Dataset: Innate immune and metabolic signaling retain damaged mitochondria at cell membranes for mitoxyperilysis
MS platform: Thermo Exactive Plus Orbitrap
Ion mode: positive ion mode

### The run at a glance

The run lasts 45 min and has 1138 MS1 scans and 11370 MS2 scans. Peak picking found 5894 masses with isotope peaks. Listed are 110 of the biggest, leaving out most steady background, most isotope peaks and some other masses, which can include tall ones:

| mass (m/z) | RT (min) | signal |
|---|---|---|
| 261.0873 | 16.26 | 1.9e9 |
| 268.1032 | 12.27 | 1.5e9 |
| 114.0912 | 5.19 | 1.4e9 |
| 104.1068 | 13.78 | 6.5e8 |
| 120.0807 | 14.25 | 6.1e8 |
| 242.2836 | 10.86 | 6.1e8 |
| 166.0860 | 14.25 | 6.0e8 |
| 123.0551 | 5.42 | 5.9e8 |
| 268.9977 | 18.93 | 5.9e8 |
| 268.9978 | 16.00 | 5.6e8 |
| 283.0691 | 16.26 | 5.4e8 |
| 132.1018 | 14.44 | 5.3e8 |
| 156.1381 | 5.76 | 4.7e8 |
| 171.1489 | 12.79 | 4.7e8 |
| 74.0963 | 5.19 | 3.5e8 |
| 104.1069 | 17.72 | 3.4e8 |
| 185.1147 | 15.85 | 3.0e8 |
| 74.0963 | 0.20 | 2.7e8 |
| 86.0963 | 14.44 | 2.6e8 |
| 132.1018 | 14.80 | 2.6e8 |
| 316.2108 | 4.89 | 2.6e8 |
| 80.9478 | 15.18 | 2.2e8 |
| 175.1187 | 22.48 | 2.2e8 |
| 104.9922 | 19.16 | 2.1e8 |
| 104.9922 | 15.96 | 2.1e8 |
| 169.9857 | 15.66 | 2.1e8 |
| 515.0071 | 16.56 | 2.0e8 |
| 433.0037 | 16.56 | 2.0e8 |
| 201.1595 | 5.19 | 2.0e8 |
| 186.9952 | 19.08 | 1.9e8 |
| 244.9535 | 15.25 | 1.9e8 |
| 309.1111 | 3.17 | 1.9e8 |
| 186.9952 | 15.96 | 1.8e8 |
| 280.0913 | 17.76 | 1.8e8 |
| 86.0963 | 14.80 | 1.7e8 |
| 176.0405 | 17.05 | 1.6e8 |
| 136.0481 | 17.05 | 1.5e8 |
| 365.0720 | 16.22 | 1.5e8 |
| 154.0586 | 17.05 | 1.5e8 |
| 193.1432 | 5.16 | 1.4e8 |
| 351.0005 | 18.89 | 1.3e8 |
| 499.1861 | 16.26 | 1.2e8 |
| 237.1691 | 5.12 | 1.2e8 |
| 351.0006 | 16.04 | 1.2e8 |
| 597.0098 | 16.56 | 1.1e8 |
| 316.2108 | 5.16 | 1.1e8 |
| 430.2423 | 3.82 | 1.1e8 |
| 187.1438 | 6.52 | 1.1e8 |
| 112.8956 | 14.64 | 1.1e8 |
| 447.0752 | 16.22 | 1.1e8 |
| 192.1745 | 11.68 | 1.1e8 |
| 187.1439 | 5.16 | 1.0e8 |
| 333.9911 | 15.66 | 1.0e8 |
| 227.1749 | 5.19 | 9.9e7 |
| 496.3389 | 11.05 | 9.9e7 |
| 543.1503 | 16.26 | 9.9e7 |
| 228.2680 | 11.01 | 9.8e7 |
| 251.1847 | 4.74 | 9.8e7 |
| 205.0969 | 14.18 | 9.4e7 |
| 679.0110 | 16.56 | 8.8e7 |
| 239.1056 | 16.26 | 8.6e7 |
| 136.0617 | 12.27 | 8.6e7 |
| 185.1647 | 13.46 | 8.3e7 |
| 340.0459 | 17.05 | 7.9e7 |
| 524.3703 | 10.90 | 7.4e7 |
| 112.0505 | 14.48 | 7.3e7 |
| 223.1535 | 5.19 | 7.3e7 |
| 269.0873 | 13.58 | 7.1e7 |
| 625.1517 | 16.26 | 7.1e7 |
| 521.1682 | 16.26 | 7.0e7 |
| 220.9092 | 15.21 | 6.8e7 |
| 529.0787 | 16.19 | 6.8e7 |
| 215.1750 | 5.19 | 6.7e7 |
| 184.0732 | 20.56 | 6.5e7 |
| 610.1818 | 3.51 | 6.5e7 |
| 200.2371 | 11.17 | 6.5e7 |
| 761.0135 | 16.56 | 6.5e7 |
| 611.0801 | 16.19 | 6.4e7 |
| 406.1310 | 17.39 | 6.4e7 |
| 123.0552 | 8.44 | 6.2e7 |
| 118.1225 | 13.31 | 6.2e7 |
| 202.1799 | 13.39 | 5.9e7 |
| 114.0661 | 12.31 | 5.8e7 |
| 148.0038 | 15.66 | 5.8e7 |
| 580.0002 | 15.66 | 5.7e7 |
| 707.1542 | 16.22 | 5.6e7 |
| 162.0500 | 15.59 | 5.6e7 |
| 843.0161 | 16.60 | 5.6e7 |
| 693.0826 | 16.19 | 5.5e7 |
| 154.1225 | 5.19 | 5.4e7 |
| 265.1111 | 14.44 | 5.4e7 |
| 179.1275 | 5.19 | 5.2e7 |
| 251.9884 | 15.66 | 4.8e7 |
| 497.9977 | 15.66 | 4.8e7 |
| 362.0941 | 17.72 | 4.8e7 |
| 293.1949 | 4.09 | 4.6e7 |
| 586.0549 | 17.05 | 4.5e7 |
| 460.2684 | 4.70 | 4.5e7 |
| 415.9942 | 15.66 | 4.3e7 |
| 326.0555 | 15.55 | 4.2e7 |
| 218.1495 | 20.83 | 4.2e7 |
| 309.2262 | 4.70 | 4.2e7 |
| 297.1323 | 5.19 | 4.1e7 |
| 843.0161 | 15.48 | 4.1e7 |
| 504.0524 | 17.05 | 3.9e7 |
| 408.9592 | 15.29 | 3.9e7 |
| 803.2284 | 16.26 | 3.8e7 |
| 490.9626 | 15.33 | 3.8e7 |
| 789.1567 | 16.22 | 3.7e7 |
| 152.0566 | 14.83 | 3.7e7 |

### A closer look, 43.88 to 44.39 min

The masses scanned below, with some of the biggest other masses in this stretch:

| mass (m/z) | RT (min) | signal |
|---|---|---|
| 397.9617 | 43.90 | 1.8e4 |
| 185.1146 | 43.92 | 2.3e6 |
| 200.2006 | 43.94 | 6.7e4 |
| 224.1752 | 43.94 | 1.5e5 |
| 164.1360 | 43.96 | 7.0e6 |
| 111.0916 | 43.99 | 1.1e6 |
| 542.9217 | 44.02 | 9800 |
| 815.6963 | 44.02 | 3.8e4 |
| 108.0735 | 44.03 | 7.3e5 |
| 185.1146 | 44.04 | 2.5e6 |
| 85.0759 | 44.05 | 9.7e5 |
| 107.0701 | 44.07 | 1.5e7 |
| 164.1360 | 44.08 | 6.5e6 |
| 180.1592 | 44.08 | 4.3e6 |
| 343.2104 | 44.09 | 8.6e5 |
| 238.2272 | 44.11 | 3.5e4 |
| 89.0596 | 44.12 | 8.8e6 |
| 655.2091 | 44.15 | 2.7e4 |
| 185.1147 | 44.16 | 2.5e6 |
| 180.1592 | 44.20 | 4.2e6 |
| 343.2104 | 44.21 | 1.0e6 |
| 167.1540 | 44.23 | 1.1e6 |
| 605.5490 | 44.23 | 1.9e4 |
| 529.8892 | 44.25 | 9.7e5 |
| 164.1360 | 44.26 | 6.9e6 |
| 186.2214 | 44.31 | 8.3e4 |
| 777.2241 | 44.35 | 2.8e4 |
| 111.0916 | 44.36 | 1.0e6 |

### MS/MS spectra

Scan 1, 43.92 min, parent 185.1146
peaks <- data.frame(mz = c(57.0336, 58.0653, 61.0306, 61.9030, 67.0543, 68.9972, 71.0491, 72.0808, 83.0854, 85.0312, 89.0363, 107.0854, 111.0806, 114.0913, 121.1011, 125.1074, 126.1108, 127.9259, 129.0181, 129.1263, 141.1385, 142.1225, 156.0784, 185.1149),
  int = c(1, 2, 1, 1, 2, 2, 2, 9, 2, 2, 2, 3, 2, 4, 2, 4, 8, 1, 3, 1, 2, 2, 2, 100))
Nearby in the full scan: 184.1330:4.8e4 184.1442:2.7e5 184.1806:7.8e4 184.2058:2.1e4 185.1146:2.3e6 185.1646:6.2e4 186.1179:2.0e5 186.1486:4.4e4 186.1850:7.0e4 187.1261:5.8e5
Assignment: Small ions: 125.1074 C7H13N2+, 114.0913 C6H12NO+, 111.0806 C7H11O+.

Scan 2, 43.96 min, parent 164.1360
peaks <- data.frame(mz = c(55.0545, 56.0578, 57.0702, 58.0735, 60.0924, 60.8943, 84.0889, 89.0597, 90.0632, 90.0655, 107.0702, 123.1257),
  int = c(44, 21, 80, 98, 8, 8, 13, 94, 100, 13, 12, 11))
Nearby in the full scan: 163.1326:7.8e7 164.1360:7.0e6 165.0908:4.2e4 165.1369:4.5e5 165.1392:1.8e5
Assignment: Unassigned.

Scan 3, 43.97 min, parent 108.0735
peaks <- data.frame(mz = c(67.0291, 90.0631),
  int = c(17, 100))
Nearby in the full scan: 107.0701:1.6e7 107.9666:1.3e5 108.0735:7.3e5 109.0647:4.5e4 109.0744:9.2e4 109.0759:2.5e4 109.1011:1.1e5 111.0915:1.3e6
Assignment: Ion formula probably C4H11O3+. What was isolated is the M+1 isotope of that ion.

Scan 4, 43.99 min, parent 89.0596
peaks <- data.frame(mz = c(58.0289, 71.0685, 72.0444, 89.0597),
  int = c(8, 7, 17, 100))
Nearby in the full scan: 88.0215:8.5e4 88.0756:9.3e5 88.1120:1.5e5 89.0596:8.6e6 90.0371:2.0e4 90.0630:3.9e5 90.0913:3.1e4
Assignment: Ion formula probably C4H9O2+. This ion alone may not settle the call.

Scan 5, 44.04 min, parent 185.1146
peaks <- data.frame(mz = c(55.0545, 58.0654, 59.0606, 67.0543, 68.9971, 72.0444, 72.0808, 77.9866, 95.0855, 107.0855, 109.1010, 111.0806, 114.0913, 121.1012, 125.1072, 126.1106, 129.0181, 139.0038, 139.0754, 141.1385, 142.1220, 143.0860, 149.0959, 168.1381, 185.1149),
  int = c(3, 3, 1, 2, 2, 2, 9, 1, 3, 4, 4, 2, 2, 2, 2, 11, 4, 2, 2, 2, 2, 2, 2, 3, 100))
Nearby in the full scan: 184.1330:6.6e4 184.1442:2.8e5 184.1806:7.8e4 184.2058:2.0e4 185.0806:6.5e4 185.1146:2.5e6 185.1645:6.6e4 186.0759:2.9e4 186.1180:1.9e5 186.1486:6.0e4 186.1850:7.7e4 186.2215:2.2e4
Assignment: Small ions: 125.1072 C7H13N2+, 114.0913 C6H12NO+, 111.0806 C7H11O+.

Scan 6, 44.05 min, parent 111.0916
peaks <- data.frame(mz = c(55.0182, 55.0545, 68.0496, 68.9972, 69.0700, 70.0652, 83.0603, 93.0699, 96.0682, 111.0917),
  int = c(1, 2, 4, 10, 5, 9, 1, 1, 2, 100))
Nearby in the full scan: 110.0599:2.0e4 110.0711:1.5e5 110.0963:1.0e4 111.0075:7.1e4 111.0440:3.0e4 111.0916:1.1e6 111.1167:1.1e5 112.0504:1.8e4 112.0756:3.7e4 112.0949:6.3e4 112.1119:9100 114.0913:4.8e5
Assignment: The ion is C6H11N2+. Confidence 0.97.
Peaks:
  55.0545 = C4H7+
  68.0496 = C4H6N+
  69.0700 = C5H9+
  70.0652 = C4H8N+
  83.0603 = C4H7N2+
  111.0917 = precursor

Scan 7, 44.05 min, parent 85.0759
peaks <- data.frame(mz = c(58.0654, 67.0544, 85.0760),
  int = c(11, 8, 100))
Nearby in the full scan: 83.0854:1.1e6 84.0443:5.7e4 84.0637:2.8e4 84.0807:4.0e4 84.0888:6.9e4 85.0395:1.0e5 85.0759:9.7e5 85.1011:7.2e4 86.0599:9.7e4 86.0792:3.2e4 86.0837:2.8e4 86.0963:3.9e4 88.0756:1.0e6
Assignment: Ion C4H9N2+, likely [M+H]+ of C4H8N2; structure open. This scan alone may not settle the call. Confidence 0.80.
Structure candidates for C4H8N2 [M+H]+, most likely first:
  Dimethylaminoacetonitrile, CN(C)CC#N: 0.09
  2-amino-2-methylpropanenitrile, CC(C)(N)C#N: 0.04
  something else: 0.87
Peaks:
  58.0654 = C3H8N+
  85.0760 = precursor

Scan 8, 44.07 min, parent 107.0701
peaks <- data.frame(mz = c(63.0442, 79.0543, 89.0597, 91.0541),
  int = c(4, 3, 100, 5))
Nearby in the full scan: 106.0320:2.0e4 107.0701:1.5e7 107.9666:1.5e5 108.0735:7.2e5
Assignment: Likely Diethylene glycol, OCCOCCO (C4H10O3, [M+H]+). Confidence 0.71. Class: Organooxygen compounds.
Structure candidates for C4H10O3 [M+H]+, most likely first:
  Diethylene glycol, OCCOCCO: 0.71
  something else: 0.29
Peaks:
  63.0442 = C2H7O2+
  89.0597 = C4H9O2+

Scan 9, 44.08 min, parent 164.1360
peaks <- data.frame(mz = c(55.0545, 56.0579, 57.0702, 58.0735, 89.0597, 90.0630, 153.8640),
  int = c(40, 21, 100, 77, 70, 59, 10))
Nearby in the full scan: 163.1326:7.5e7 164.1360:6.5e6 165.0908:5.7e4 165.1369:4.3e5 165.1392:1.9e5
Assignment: Unknown.

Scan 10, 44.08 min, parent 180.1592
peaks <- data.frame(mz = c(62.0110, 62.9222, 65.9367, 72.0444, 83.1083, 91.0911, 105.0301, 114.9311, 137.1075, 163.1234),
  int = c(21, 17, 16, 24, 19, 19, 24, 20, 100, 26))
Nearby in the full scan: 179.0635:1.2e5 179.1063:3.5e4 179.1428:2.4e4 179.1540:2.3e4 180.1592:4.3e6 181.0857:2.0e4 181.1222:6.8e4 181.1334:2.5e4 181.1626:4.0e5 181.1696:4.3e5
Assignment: Unassigned.

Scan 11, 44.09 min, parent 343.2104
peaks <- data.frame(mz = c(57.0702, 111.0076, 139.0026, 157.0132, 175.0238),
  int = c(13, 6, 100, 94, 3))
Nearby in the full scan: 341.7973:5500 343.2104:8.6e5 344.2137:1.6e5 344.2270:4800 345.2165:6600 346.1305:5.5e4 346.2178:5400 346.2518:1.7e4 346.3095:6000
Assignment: Tentatively tributyl (Z)-prop-1-ene-1,2,3-tricarboxylate, CCCCOC(=O)C=C(CC(=O)OCCCC)C(=O)OCCCC or a related isomer (C18H30O6, [M+H]+). Confidence 0.53. Class: Carboxylic acids and derivatives.
Peaks:
  57.0702 = C4H9+
  111.0076 = C5H3O3+
  157.0132 = C6H5O5+

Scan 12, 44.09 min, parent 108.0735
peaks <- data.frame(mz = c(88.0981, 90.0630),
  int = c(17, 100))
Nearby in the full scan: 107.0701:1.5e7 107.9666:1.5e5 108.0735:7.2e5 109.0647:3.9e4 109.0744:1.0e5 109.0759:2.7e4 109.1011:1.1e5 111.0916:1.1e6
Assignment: Ion formula probably C4H11O3+. What was isolated is the M+1 isotope of that ion.

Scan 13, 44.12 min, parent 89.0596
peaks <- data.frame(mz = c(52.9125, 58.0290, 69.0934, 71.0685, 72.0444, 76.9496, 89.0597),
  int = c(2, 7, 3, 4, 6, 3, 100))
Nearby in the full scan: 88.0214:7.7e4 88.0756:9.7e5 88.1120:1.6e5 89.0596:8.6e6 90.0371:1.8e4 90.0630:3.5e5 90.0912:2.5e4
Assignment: Ion formula probably C4H9O2+. This ion alone may not settle the call.

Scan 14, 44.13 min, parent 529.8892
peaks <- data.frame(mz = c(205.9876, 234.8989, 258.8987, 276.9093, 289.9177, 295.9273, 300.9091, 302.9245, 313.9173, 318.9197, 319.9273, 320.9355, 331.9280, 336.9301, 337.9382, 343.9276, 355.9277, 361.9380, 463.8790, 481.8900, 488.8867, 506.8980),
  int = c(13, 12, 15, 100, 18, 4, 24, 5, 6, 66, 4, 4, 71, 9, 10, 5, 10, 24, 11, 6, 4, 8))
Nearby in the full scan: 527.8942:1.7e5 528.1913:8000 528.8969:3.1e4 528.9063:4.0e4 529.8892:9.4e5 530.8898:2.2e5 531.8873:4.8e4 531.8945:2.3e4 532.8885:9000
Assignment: Likely inorganic or metal-containing ion. Confidence 0.80.

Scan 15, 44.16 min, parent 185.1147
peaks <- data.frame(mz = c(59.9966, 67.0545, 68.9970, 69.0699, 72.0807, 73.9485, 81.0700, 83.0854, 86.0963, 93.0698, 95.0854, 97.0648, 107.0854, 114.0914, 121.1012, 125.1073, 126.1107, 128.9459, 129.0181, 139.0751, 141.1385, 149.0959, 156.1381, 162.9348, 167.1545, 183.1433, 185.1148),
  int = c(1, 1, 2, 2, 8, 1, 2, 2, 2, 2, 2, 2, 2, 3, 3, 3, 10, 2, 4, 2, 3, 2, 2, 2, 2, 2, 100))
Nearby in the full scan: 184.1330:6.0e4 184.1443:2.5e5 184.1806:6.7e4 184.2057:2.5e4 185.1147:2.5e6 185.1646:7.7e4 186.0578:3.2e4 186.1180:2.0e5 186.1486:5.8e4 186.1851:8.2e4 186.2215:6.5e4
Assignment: Small ions: 125.1073 C7H13N2+, 114.0914 C6H12NO+.

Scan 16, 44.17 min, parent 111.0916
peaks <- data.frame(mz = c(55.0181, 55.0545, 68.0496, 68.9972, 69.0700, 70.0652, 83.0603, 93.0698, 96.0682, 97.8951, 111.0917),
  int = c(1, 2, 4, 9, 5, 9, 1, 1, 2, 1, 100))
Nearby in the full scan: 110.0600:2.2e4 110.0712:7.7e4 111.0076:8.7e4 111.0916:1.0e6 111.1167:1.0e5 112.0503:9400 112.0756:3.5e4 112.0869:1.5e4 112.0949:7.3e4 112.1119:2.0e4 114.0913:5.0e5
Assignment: The ion is C6H11N2+. Confidence 0.97.
Peaks:
  55.0545 = C4H7+
  68.0496 = C4H6N+
  69.0700 = C5H9+
  70.0652 = C4H8N+
  83.0603 = C4H7N2+
  111.0917 = precursor

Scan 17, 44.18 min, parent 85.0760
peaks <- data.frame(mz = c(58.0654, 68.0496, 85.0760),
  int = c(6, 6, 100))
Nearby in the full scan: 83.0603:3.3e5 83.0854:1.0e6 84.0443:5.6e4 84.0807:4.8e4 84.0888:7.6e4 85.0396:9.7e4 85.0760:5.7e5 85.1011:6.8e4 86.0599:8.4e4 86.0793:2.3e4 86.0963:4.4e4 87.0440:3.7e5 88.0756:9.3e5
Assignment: Ion C4H9N2+, likely [M+H]+ of C4H8N2; structure open. Confidence 0.71.
Structure candidates for C4H8N2 [M+H]+, most likely first:
  4-aminobutanenitrile, N#CCCCN: 0.06
  2-methylpropane-1,3-diimine, CC(C=N)C=N: 0.04
  something else: 0.90
Peaks:
  58.0654 = C3H8N+
  68.0496 = C4H6N+
  85.0760 = precursor

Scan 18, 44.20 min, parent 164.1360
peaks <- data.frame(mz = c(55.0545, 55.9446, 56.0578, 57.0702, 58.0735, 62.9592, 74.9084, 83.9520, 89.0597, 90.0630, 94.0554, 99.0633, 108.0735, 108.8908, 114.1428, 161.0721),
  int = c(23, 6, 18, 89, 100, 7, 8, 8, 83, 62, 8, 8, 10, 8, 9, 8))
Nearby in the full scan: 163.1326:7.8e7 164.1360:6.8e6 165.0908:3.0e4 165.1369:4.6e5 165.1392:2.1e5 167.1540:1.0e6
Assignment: Not annotated.

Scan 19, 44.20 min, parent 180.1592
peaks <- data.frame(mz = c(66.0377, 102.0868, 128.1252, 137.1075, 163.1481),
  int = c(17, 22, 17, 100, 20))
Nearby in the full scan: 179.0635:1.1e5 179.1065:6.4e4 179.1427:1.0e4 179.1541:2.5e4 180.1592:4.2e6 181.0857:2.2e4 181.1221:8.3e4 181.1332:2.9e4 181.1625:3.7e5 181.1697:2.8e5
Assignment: No annotation.

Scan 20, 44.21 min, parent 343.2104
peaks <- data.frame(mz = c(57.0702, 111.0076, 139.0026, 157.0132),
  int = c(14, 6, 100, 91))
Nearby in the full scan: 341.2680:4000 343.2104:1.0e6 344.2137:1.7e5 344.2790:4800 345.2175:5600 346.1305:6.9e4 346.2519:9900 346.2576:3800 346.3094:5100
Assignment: Tentatively tributyl (Z)-prop-1-ene-1,2,3-tricarboxylate, CCCCOC(=O)C=C(CC(=O)OCCCC)C(=O)OCCCC or a related isomer (C18H30O6, [M+H]+). Confidence 0.53. Class: Carboxylic acids and derivatives.
Peaks:
  57.0702 = C4H9+
  111.0076 = C5H3O3+
  157.0132 = C6H5O5+

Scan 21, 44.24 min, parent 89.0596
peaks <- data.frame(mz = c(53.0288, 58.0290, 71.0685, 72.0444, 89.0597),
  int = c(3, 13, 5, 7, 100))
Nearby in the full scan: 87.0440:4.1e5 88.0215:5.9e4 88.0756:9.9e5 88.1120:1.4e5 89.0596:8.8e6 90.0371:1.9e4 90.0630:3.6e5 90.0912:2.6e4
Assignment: Ion formula probably C4H9O2+. This ion alone may not settle the call.

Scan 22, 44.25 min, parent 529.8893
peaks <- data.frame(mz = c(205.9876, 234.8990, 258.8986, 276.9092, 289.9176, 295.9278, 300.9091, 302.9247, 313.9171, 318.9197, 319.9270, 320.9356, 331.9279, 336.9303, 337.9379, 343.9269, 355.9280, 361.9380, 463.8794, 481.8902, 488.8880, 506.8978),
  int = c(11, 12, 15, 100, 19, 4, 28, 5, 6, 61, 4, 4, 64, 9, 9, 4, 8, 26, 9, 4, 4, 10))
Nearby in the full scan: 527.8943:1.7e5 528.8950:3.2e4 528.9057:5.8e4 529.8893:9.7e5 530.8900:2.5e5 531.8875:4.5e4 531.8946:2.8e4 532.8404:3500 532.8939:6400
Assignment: Likely inorganic or metal-containing ion. Confidence 0.80.

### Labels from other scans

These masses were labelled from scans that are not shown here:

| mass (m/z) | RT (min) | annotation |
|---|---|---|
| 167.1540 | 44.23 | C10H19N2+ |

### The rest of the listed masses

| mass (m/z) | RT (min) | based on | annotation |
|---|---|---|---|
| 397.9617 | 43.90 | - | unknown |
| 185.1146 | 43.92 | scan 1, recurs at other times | unknown (perhaps background, or a peak's tail) |
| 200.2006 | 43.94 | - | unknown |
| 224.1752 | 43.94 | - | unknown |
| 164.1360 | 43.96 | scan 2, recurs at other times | unknown (perhaps background, or a peak's tail) |
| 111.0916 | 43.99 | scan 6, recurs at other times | C6H11N2+ (perhaps background, or a peak's tail) |
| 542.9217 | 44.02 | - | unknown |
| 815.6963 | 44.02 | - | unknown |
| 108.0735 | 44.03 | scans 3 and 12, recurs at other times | perhaps an isotope peak of C4H11O3+ (perhaps background, or a peak's tail) |
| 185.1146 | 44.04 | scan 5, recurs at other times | unknown (perhaps background, or a peak's tail) |
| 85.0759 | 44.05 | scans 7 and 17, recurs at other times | probably C4H8N2 [M+H]+ (perhaps background, or a peak's tail) |
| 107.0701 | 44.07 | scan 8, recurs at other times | likely Diethylene glycol, C4H10O3 [M+H]+, usually a lab contaminant (perhaps background, or a peak's tail) |
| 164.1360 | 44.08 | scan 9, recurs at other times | unknown (perhaps background, or a peak's tail) |
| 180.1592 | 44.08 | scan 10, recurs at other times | unknown (perhaps background, or a peak's tail) |
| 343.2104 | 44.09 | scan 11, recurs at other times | tentatively tributyl (Z)-prop-1-ene-1,2,3-tricarboxylate or an isomer, C18H30O6 [M+H]+, usually a lab contaminant (perhaps background, or a peak's tail) |
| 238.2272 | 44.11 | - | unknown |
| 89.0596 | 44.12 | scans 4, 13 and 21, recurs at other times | tentatively C4H9O2+ (perhaps background, or a peak's tail) |
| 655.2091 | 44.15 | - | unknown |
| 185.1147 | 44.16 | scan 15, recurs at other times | unknown (perhaps background, or a peak's tail) |
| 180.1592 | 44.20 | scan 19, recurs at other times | unknown (perhaps background, or a peak's tail) |
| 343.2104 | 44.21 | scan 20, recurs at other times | tentatively tributyl (Z)-prop-1-ene-1,2,3-tricarboxylate or an isomer, C18H30O6 [M+H]+, usually a lab contaminant (perhaps background, or a peak's tail) |
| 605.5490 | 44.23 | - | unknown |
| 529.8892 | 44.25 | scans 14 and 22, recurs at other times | probably an inorganic or metal-containing ion (perhaps background, or a peak's tail) |
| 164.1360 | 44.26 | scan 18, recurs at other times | unknown (perhaps background, or a peak's tail) |
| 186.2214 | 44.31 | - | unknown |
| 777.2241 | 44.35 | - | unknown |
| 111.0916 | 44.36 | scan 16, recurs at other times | C6H11N2+ (perhaps background, or a peak's tail) |